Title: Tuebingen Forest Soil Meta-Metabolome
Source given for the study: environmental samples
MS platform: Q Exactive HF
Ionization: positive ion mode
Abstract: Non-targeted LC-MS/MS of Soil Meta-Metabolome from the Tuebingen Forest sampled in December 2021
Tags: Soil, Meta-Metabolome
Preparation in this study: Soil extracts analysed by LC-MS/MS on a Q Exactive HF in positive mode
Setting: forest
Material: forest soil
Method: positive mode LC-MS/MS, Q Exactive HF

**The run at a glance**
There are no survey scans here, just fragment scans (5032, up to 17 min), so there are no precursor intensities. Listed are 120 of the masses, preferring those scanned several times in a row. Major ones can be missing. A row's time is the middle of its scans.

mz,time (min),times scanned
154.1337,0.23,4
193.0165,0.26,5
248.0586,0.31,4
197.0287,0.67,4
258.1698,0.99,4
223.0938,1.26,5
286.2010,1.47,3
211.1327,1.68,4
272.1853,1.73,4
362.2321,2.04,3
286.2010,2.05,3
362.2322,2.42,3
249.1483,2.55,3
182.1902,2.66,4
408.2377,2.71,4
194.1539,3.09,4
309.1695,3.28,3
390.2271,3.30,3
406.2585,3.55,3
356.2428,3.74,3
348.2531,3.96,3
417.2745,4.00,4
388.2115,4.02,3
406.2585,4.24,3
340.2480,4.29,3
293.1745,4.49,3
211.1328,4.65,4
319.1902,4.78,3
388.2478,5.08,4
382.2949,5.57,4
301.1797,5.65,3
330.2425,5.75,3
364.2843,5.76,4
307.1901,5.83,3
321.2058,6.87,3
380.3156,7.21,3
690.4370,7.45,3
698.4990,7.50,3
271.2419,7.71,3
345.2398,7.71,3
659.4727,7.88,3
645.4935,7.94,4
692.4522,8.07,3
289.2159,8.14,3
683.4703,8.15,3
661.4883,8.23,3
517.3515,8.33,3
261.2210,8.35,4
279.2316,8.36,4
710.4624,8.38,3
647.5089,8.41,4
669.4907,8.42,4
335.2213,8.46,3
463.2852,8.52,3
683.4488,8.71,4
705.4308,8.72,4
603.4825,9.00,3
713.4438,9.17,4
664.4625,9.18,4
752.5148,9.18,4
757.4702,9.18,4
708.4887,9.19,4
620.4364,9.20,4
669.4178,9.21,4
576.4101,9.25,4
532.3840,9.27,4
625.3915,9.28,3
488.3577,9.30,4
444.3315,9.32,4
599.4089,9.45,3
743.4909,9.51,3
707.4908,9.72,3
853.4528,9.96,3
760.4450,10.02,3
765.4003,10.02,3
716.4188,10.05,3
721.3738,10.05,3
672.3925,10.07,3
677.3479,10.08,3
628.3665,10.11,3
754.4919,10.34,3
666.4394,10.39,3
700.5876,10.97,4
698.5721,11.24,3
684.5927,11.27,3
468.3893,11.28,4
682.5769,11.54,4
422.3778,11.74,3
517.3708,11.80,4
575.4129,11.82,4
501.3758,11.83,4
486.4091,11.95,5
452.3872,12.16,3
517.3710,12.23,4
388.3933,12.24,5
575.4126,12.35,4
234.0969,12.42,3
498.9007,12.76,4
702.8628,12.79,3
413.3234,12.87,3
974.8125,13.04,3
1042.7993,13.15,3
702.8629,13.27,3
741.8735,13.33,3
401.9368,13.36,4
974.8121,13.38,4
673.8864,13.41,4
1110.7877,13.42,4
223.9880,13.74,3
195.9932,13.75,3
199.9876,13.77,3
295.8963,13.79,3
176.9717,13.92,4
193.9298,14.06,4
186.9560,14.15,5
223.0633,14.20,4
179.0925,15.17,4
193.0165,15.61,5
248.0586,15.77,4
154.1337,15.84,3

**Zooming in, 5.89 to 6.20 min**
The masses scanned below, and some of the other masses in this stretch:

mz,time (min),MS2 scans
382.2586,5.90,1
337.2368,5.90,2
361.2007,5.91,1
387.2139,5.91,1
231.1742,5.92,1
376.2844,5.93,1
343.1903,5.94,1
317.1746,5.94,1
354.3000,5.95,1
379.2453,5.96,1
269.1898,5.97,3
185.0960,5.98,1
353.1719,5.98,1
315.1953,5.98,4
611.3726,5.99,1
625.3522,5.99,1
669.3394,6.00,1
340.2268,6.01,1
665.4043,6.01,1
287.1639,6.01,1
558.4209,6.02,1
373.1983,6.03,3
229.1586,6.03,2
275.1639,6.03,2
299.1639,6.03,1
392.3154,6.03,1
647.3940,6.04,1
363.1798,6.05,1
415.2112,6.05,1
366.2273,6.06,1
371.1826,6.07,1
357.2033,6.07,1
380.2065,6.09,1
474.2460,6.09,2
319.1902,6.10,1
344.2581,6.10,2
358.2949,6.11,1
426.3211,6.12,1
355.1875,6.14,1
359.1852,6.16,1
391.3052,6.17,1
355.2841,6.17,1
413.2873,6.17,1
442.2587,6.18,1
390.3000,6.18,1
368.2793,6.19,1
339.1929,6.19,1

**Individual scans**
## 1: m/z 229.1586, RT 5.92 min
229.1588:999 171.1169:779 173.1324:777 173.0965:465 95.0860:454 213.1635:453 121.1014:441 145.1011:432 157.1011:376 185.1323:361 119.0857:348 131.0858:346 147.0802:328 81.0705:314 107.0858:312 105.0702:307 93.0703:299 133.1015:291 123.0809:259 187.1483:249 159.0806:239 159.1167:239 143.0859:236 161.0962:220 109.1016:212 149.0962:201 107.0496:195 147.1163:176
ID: The ion is C16H21O+. May be an in-source fragment.
Assigned peaks: 81.0705: C6H9+ | 93.0703: C7H9+ | 95.0860: C7H11+ | 105.0702: C8H9+ | 107.0496: C7H7O+ | 107.0858: C8H11+ | 109.1016: C8H13+ | 119.0857: C9H11+ | 123.0809: C8H11O+ | 143.0859: C11H11+ loss of C5H10O | 159.0806: C11H11O+ loss of C5H10 | 161.0962: C11H13O+ loss of C5H8 | 173.0965: C12H13O+ loss of C4H8 | 185.1323: C14H17+ loss of C2H4O | 187.1483: C14H19+ loss of C2H2O | 229.1588: C16H21O+ (precursor)

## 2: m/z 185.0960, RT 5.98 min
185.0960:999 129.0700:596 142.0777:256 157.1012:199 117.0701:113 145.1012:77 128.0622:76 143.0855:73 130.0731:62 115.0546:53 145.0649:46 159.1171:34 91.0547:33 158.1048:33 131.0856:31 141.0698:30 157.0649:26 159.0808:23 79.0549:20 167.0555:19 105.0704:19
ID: The ion is C13H13O+.
Assigned peaks: 91.0547: C7H7+ loss of C6H6O | 115.0546: C9H7+ loss of C4H6O | 117.0701: C9H9+ loss of C4H4O | 128.0622: C10H8+• | 129.0700: C10H9+ loss of C3H4O | 141.0698: C11H9+ loss of C2H4O | 142.0777: C11H10+• | 143.0855: C11H11+ loss of C2H2O | 145.0649: C10H9O+ loss of C3H4 | 157.0649: C11H9O+ loss of C2H4 | 185.0960: C13H13O+ (precursor)

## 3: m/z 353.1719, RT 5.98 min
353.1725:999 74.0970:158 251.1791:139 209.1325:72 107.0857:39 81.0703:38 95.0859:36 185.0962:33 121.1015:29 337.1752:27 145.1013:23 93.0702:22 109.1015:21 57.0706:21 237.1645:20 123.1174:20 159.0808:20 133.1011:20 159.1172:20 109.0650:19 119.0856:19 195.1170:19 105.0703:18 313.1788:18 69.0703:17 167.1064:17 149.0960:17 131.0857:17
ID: Ion C20H26NaO4+, likely [M+Na]+ of C20H26O4; structure open.
Assigned peaks: 57.0706: C4H9+ | 69.0703: C5H9+ | 81.0703: C6H9+ | 93.0702: C7H9+ | 95.0859: C7H11+ | 105.0703: C8H9+ | 107.0857: C8H11+ | 109.0650: C7H9O+ | 109.1015: C8H13+ | 119.0856: C9H11+ | 159.0808: C11H11O+ | 167.1064: C10H15O2+ | 185.0962: C13H13O+ | 195.1170: C15H15+ | 209.1325: C16H17+ | 237.1645: C18H21+ | 251.1791: C19H23+ | 353.1725: C20H26NaO4+ (precursor)

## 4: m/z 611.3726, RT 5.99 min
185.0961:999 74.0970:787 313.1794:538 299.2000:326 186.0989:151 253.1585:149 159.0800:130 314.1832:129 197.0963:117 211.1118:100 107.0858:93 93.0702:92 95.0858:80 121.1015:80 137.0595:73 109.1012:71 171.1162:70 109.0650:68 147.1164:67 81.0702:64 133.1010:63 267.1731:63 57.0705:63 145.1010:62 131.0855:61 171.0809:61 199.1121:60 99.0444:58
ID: By mass alone: 109.1012 C8H13+, 109.0650 C7H9O+, 107.0858 C8H11+, 99.0444 C5H7O2+, 95.0858 C7H11+, 93.0702 C7H9+, 81.0702 C6H9+.

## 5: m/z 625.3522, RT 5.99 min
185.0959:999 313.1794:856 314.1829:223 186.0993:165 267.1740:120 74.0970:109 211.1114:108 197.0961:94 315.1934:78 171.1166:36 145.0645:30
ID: The ion is C40H49O6+.
Assigned peaks: 185.0959: C13H13O+ | 197.0961: C14H13O+ | 211.1114: C15H15O+ | 267.1740: C19H23O+ | 313.1794: C20H25O3+

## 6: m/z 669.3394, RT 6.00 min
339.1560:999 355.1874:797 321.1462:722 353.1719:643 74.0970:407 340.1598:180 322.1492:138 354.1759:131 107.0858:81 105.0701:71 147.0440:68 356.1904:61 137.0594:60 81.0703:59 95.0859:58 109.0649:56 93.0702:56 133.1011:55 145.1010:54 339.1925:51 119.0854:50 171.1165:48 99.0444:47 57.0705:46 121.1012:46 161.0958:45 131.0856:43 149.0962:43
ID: Ion C39H50NaO8+, likely [M+Na]+ of C39H50O8; structure open.
Assigned peaks: 57.0705: C4H9+ | 81.0703: C6H9+ | 93.0702: C7H9+ | 95.0859: C7H11+ | 99.0444: C5H7O2+ | 105.0701: C8H9+ | 107.0858: C8H11+ | 109.0649: C7H9O+ | 119.0854: C9H11+ | 137.0594: C8H9O2+ | 147.0440: C9H7O2+ | 161.0958: C11H13O+ | 321.1462: C19H22NaO3+ | 353.1719: C20H26NaO4+ | 355.1874: C20H28NaO4+

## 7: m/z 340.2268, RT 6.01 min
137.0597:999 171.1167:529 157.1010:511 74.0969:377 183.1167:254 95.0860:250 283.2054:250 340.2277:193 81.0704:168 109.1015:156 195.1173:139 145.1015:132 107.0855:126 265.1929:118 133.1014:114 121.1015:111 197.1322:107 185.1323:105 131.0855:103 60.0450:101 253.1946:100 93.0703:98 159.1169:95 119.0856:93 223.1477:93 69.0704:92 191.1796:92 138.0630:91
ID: Best ion formula, uncertain: C22H30NO2+.
Assigned peaks: 60.0450: C2H6NO+ | 69.0704: C5H9+ | 74.0969: C4H12N+ | 81.0704: C6H9+ | 93.0703: C7H9+ | 95.0860: C7H11+ | 107.0855: C8H11+ | 109.1015: C8H13+ | 119.0856: C9H11+ | 137.0597: C8H9O2+ | 183.1167: C14H15+ | 185.1323: C14H17+ | 191.1796: C14H23+ | 195.1173: C15H15+ | 197.1322: C15H17+ | 223.1477: C17H19+ | 253.1946: C19H25+ loss of C3H5NO2 | 283.2054: C20H27O+ loss of C2H3NO | 340.2277: C22H30NO2+ (precursor)

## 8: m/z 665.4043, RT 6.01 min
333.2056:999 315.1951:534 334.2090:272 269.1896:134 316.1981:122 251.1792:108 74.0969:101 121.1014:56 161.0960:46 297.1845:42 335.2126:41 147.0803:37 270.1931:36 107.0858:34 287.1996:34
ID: The ion is C40H57O8+.
Assigned peaks: 161.0960: C11H13O+ | 251.1792: C19H23+ | 269.1896: C19H25O+ | 297.1845: C20H25O2+ | 315.1951: C20H27O3+ | 333.2056: C20H29O4+

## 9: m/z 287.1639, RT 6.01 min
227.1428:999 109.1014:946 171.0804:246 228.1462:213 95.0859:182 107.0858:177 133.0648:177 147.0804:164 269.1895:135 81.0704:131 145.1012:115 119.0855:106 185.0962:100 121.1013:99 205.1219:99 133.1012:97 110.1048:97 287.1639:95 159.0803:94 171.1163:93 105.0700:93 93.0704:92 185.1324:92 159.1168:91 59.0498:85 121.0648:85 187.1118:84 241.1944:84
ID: The ion is C18H23O3+.
Assigned peaks: 59.0498: C3H7O+ | 81.0704: C6H9+ | 93.0704: C7H9+ | 95.0859: C7H11+ | 105.0700: C8H9+ | 107.0858: C8H11+ | 109.1014: C8H13+ | 119.0855: C9H11+ | 121.0648: C8H9O+ | 133.0648: C9H9O+ | 159.0803: C11H11O+ | 171.0804: C12H11O+ | 185.0962: C13H13O+ | 185.1324: C14H17+ | 187.1118: C13H15O+ | 205.1219: C13H17O2+ loss of C5H6O | 227.1428: C16H19O+ loss of C2H4O2 | 287.1639: C18H23O3+ (precursor)

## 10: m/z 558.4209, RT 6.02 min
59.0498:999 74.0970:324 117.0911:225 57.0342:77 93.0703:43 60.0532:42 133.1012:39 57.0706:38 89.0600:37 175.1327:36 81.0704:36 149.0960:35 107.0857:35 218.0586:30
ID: The ion is C27H60NO10+. Likely class: Organooxygen compounds.
Assigned peaks: 57.0342: C3H5O+ | 59.0498: C3H7O+ | 93.0703: C7H9+ | 117.0911: C6H13O2+

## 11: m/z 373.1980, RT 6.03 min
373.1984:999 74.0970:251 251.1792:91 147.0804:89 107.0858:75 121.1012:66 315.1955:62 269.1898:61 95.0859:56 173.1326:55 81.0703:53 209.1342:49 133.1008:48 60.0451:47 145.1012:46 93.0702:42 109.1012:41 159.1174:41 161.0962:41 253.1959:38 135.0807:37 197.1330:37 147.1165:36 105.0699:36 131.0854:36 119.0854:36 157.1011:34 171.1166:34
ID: Ion C20H30NaO5+, likely [M+Na]+ of C20H30O5; structure open. Likely class: Prenol lipids.
Assigned peaks: 81.0703: C6H9+ | 93.0702: C7H9+ | 95.0859: C7H11+ | 105.0699: C8H9+ | 107.0858: C8H11+ | 109.1012: C8H13+ | 119.0854: C9H11+ | 135.0807: C9H11O+ | 161.0962: C11H13O+ | 197.1330: C15H17+ | 251.1792: C19H23+ | 253.1959: C19H25+ | 269.1898: C19H25O+ | 315.1955: C20H27O3+ | 373.1984: C20H30NaO5+ (precursor)

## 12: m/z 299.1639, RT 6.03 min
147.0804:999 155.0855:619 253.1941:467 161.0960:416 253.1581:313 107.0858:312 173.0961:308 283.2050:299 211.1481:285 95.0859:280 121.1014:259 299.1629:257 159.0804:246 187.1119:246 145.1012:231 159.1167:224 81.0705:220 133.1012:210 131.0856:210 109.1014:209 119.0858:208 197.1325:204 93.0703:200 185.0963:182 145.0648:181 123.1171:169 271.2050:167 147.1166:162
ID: The ion is C19H23O3+.
Assigned peaks: 81.0705: C6H9+ | 93.0703: C7H9+ | 95.0859: C7H11+ | 107.0858: C8H11+ | 109.1014: C8H13+ | 119.0858: C9H11+ | 145.0648: C10H9O+ | 155.0855: C12H11+ | 159.0804: C11H11O+ | 161.0960: C11H13O+ | 173.0961: C12H13O+ | 185.0963: C13H13O+ | 187.1119: C13H15O+ | 197.1325: C15H17+ | 211.1481: C16H19+ loss of C3H4O3 | 253.1581: C18H21O+ loss of CH2O2 | 299.1629: C19H23O3+ (precursor)

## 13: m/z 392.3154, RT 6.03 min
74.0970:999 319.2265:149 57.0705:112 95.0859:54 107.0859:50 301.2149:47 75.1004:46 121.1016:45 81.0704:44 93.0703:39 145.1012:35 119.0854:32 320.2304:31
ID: The ion is C24H42NO3+.
Assigned peaks: 57.0705: C4H9+ | 81.0704: C6H9+ | 95.0859: C7H11+ | 107.0859: C8H11+ | 319.2265: C20H31O3+ loss of C4H11N

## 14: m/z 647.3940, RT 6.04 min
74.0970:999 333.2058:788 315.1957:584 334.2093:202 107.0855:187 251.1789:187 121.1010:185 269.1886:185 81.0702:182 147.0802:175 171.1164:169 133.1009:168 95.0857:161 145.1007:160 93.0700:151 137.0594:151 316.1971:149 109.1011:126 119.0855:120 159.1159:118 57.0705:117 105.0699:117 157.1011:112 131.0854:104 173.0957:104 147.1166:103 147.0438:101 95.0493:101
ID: The ion is C40H55O7+. This ion alone may not settle the call.
Assigned peaks: 57.0705: C4H9+ | 81.0702: C6H9+ | 93.0700: C7H9+ | 95.0493: C6H7O+ | 95.0857: C7H11+ | 105.0699: C8H9+ | 107.0855: C8H11+ | 109.1011: C8H13+ | 119.0855: C9H11+ | 137.0594: C8H9O2+ | 147.0438: C9H7O2+ | 173.0957: C12H13O+ | 251.1789: C19H23+ | 315.1957: C20H27O3+ | 333.2058: C20H29O4+

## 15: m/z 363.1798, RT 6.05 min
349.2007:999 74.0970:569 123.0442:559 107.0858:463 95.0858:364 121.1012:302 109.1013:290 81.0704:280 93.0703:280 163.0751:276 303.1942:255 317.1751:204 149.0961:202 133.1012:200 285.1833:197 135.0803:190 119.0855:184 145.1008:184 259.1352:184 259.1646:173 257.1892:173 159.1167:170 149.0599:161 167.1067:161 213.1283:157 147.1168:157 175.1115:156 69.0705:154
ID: Ion C20H27O6+, likely [M+H]+ of C20H26O6; structure open.
Assigned peaks: 69.0705: C5H9+ | 81.0704: C6H9+ | 93.0703: C7H9+ | 95.0858: C7H11+ | 107.0858: C8H11+ | 109.1013: C8H13+ | 119.0855: C9H11+ | 123.0442: C7H7O2+ | 135.0803: C9H11O+ | 149.0599: C9H9O2+ | 163.0751: C10H11O2+ | 167.1067: C10H15O2+ | 175.1115: C12H15O+ | 213.1283: C15H17O+ | 317.1751: C19H25O4+ loss of CH2O2

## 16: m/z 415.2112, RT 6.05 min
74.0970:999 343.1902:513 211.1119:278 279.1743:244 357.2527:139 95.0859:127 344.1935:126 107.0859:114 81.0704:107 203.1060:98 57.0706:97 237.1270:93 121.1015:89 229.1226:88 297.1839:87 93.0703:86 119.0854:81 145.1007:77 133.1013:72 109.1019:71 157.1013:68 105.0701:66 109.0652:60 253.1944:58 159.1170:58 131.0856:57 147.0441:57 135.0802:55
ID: Best ion formula, uncertain: C24H31O6+.
Assigned peaks: 57.0706: C4H9+ | 81.0704: C6H9+ | 93.0703: C7H9+ | 95.0859: C7H11+ | 105.0701: C8H9+ | 107.0859: C8H11+ | 109.0652: C7H9O+ | 109.1019: C8H13+ | 119.0854: C9H11+ | 135.0802: C9H11O+ | 147.0441: C9H7O2+ | 203.1060: C13H15O2+ | 211.1119: C15H15O+ | 229.1226: C15H17O2+ | 237.1270: C17H17O+ | 279.1743: C20H23O+ | 343.1902: C21H27O4+ loss of C3H4O2

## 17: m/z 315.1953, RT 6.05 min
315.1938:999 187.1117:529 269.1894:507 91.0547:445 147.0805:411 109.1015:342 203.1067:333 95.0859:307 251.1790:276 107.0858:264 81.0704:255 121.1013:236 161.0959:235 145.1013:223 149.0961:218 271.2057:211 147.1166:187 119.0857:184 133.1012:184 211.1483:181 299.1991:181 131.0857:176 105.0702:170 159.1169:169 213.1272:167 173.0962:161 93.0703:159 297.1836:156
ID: Mass differences fit CO2 to 271.2057, CH2O2 to 269.1894, CH2O2 + H2O to 251.1790. By mass alone: 161.0959 C11H13O+, 119.0857 C9H11+, 109.1015 C8H13+, 107.0858 C8H11+, 105.0702 C8H9+, 95.0859 C7H11+, 93.0703 C7H9+, 91.0547 C7H7+, 81.0704 C6H9+. Possible markers: 91.0547 (benzyl or tropylium).

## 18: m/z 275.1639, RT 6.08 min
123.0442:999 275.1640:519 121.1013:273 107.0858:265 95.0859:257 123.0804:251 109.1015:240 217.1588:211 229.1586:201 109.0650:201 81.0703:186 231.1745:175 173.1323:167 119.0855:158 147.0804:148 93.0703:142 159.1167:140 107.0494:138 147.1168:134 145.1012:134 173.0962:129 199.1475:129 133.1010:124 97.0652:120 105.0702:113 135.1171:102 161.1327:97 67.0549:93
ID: The ion is C17H23O3+.
Assigned peaks: 67.0549: C5H7+ | 81.0703: C6H9+ | 93.0703: C7H9+ | 95.0859: C7H11+ | 97.0652: C6H9O+ | 105.0702: C8H9+ | 107.0494: C7H7O+ | 107.0858: C8H11+ | 109.0650: C7H9O+ | 109.1015: C8H13+ | 119.0855: C9H11+ | 123.0442: C7H7O2+ | 123.0804: C8H11O+ | 161.1327: C12H17+ | 173.0962: C12H13O+ | 199.1475: C15H19+ loss of C2H4O3 | 217.1588: C15H21O+ loss of C2H2O2 | 229.1586: C16H21O+ loss of CH2O2 | 231.1745: C16H23O+ loss of CO2 | 275.1640: C17H23O3+ (precursor)

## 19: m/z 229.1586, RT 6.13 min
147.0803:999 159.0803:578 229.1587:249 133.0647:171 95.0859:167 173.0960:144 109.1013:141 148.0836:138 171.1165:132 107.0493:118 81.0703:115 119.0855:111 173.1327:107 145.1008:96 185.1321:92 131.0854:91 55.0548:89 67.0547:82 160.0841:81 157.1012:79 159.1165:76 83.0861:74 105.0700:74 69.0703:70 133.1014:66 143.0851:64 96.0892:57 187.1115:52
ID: The ion is C16H21O+.
Assigned peaks: 55.0548: C4H7+ | 67.0547: C5H7+ | 69.0703: C5H9+ | 81.0703: C6H9+ | 83.0861: C6H11+ | 95.0859: C7H11+ | 105.0700: C8H9+ | 107.0493: C7H7O+ | 109.1013: C8H13+ | 119.0855: C9H11+ | 133.0647: C9H9O+ loss of C7H12 | 143.0851: C11H11+ loss of C5H10O | 159.0803: C11H11O+ loss of C5H10 | 173.0960: C12H13O+ loss of C4H8 | 185.1321: C14H17+ loss of C2H4O | 187.1115: C13H15O+ loss of C3H6 | 229.1587: C16H21O+ (precursor)

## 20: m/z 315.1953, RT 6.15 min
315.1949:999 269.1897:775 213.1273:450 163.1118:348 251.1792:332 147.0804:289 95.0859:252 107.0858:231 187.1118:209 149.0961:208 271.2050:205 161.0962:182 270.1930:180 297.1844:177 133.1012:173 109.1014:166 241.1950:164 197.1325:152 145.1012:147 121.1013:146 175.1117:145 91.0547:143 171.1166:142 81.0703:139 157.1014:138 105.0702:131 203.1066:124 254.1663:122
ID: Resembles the [M+H-H2O]+ spectrum of 7-hydroxy-1,4a-dimethyl-9-oxo-7-propan-2-yl-2,3,4,4b,5,6,10,10a-octahydrophenanthrene-1-carboxylic acid (CC(C)C1(O)C=C2C(=O)CC3C(C)(C(=O)O)CCCC3(C)C2CC1, m/z 317.2111); the precursor differs by -H2. That gives C20H27O3+. The link is tentative.
Assigned peaks: 81.0703: C6H9+ | 91.0547: C7H7+ | 95.0859: C7H11+ | 105.0702: C8H9+ | 107.0858: C8H11+ | 109.1014: C8H13+ | 161.0962: C11H13O+ | 163.1118: C11H15O+ | 175.1117: C12H15O+ | 187.1118: C13H15O+ | 197.1325: C15H17+ | 213.1273: C15H17O+ | 241.1950: C18H25+ loss of C2H2O3 | 251.1792: C19H23+ loss of CH2O2 + H2O | 269.1897: C19H25O+ loss of CH2O2 | 297.1844: C20H25O2+ loss of H2O | 315.1949: C20H27O3+ (precursor)

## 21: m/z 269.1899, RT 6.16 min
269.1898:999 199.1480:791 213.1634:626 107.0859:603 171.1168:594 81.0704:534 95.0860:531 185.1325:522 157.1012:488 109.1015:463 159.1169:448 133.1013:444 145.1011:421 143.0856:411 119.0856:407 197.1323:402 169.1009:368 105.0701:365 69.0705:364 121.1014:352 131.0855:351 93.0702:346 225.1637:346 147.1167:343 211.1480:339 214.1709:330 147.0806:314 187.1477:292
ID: The ion is C19H25O+.
Assigned peaks: 69.0705: C5H9+ | 81.0704: C6H9+ | 93.0702: C7H9+ | 95.0860: C7H11+ | 105.0701: C8H9+ | 107.0859: C8H11+ | 109.1015: C8H13+ | 119.0856: C9H11+ | 143.0856: C11H11+ | 169.1009: C13H13+ | 185.1325: C14H17+ loss of C5H8O | 187.1477: C14H19+ loss of C5H6O | 197.1323: C15H17+ loss of C4H8O | 199.1480: C15H19+ loss of C4H6O | 211.1480: C16H19+ loss of C3H6O | 213.1634: C16H21+ loss of C3H4O | 225.1637: C17H21+ loss of C2H4O | 269.1898: C19H25O+ (precursor)

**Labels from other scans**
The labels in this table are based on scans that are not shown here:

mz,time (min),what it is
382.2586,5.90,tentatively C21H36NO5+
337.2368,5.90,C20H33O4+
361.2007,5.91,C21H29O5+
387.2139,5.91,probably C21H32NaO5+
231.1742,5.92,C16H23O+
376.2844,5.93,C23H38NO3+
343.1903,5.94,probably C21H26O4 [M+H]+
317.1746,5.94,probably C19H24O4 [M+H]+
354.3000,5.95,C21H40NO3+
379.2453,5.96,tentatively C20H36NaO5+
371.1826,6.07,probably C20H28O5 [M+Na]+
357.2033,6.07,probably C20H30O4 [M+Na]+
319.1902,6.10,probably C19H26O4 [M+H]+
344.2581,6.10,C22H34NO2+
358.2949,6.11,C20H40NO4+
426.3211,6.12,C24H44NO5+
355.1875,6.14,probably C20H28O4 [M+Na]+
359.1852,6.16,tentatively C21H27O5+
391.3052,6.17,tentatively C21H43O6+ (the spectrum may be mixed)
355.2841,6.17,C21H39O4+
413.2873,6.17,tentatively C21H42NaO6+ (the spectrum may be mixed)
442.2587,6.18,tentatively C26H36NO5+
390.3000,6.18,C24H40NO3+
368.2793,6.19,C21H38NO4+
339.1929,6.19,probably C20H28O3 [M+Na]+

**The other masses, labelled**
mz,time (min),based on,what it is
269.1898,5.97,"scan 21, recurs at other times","C19H25O+ (perhaps background, or a peak's tail)"
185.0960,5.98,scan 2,C13H13O+
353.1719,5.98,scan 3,probably C20H26O4 [M+Na]+
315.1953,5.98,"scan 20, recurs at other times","C20H27O3+ (perhaps background, or a peak's tail)"
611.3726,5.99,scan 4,unassigned
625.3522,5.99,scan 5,C40H49O6+
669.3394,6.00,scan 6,probably C39H50O8 [M+Na]+
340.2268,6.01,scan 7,tentatively C22H30NO2+
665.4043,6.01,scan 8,C40H57O8+
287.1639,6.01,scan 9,C18H23O3+
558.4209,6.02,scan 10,C27H60NO10+
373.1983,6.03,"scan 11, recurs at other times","probably C20H30O5 [M+Na]+ (perhaps background, or a peak's tail)"
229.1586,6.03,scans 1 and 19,C16H21O+
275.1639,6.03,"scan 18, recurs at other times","C17H23O3+ (perhaps background, or a peak's tail)"
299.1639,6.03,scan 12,C19H23O3+
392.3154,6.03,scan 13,C24H42NO3+
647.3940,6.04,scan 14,probably C40H55O7+
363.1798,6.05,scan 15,probably C20H26O6 [M+H]+
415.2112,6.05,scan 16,tentatively C24H31O6+
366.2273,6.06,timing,probably [M+NH4]+ of the molecule that gives 371.1826 (C20H28O5)
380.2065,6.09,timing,probably [M+NH4]+ of the molecule that gives 363.1798 (C20H26O6)
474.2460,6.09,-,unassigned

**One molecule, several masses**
- At 6.05 min, 2 masses probably come from one molecule, C20H26O6: 363.1798 [M+H]+ and 380.2065 [M+NH4]+.
- At 6.07 min, 2 masses probably come from one molecule, C20H28O5: 371.1826 [M+Na]+ and 366.2273 [M+NH4]+.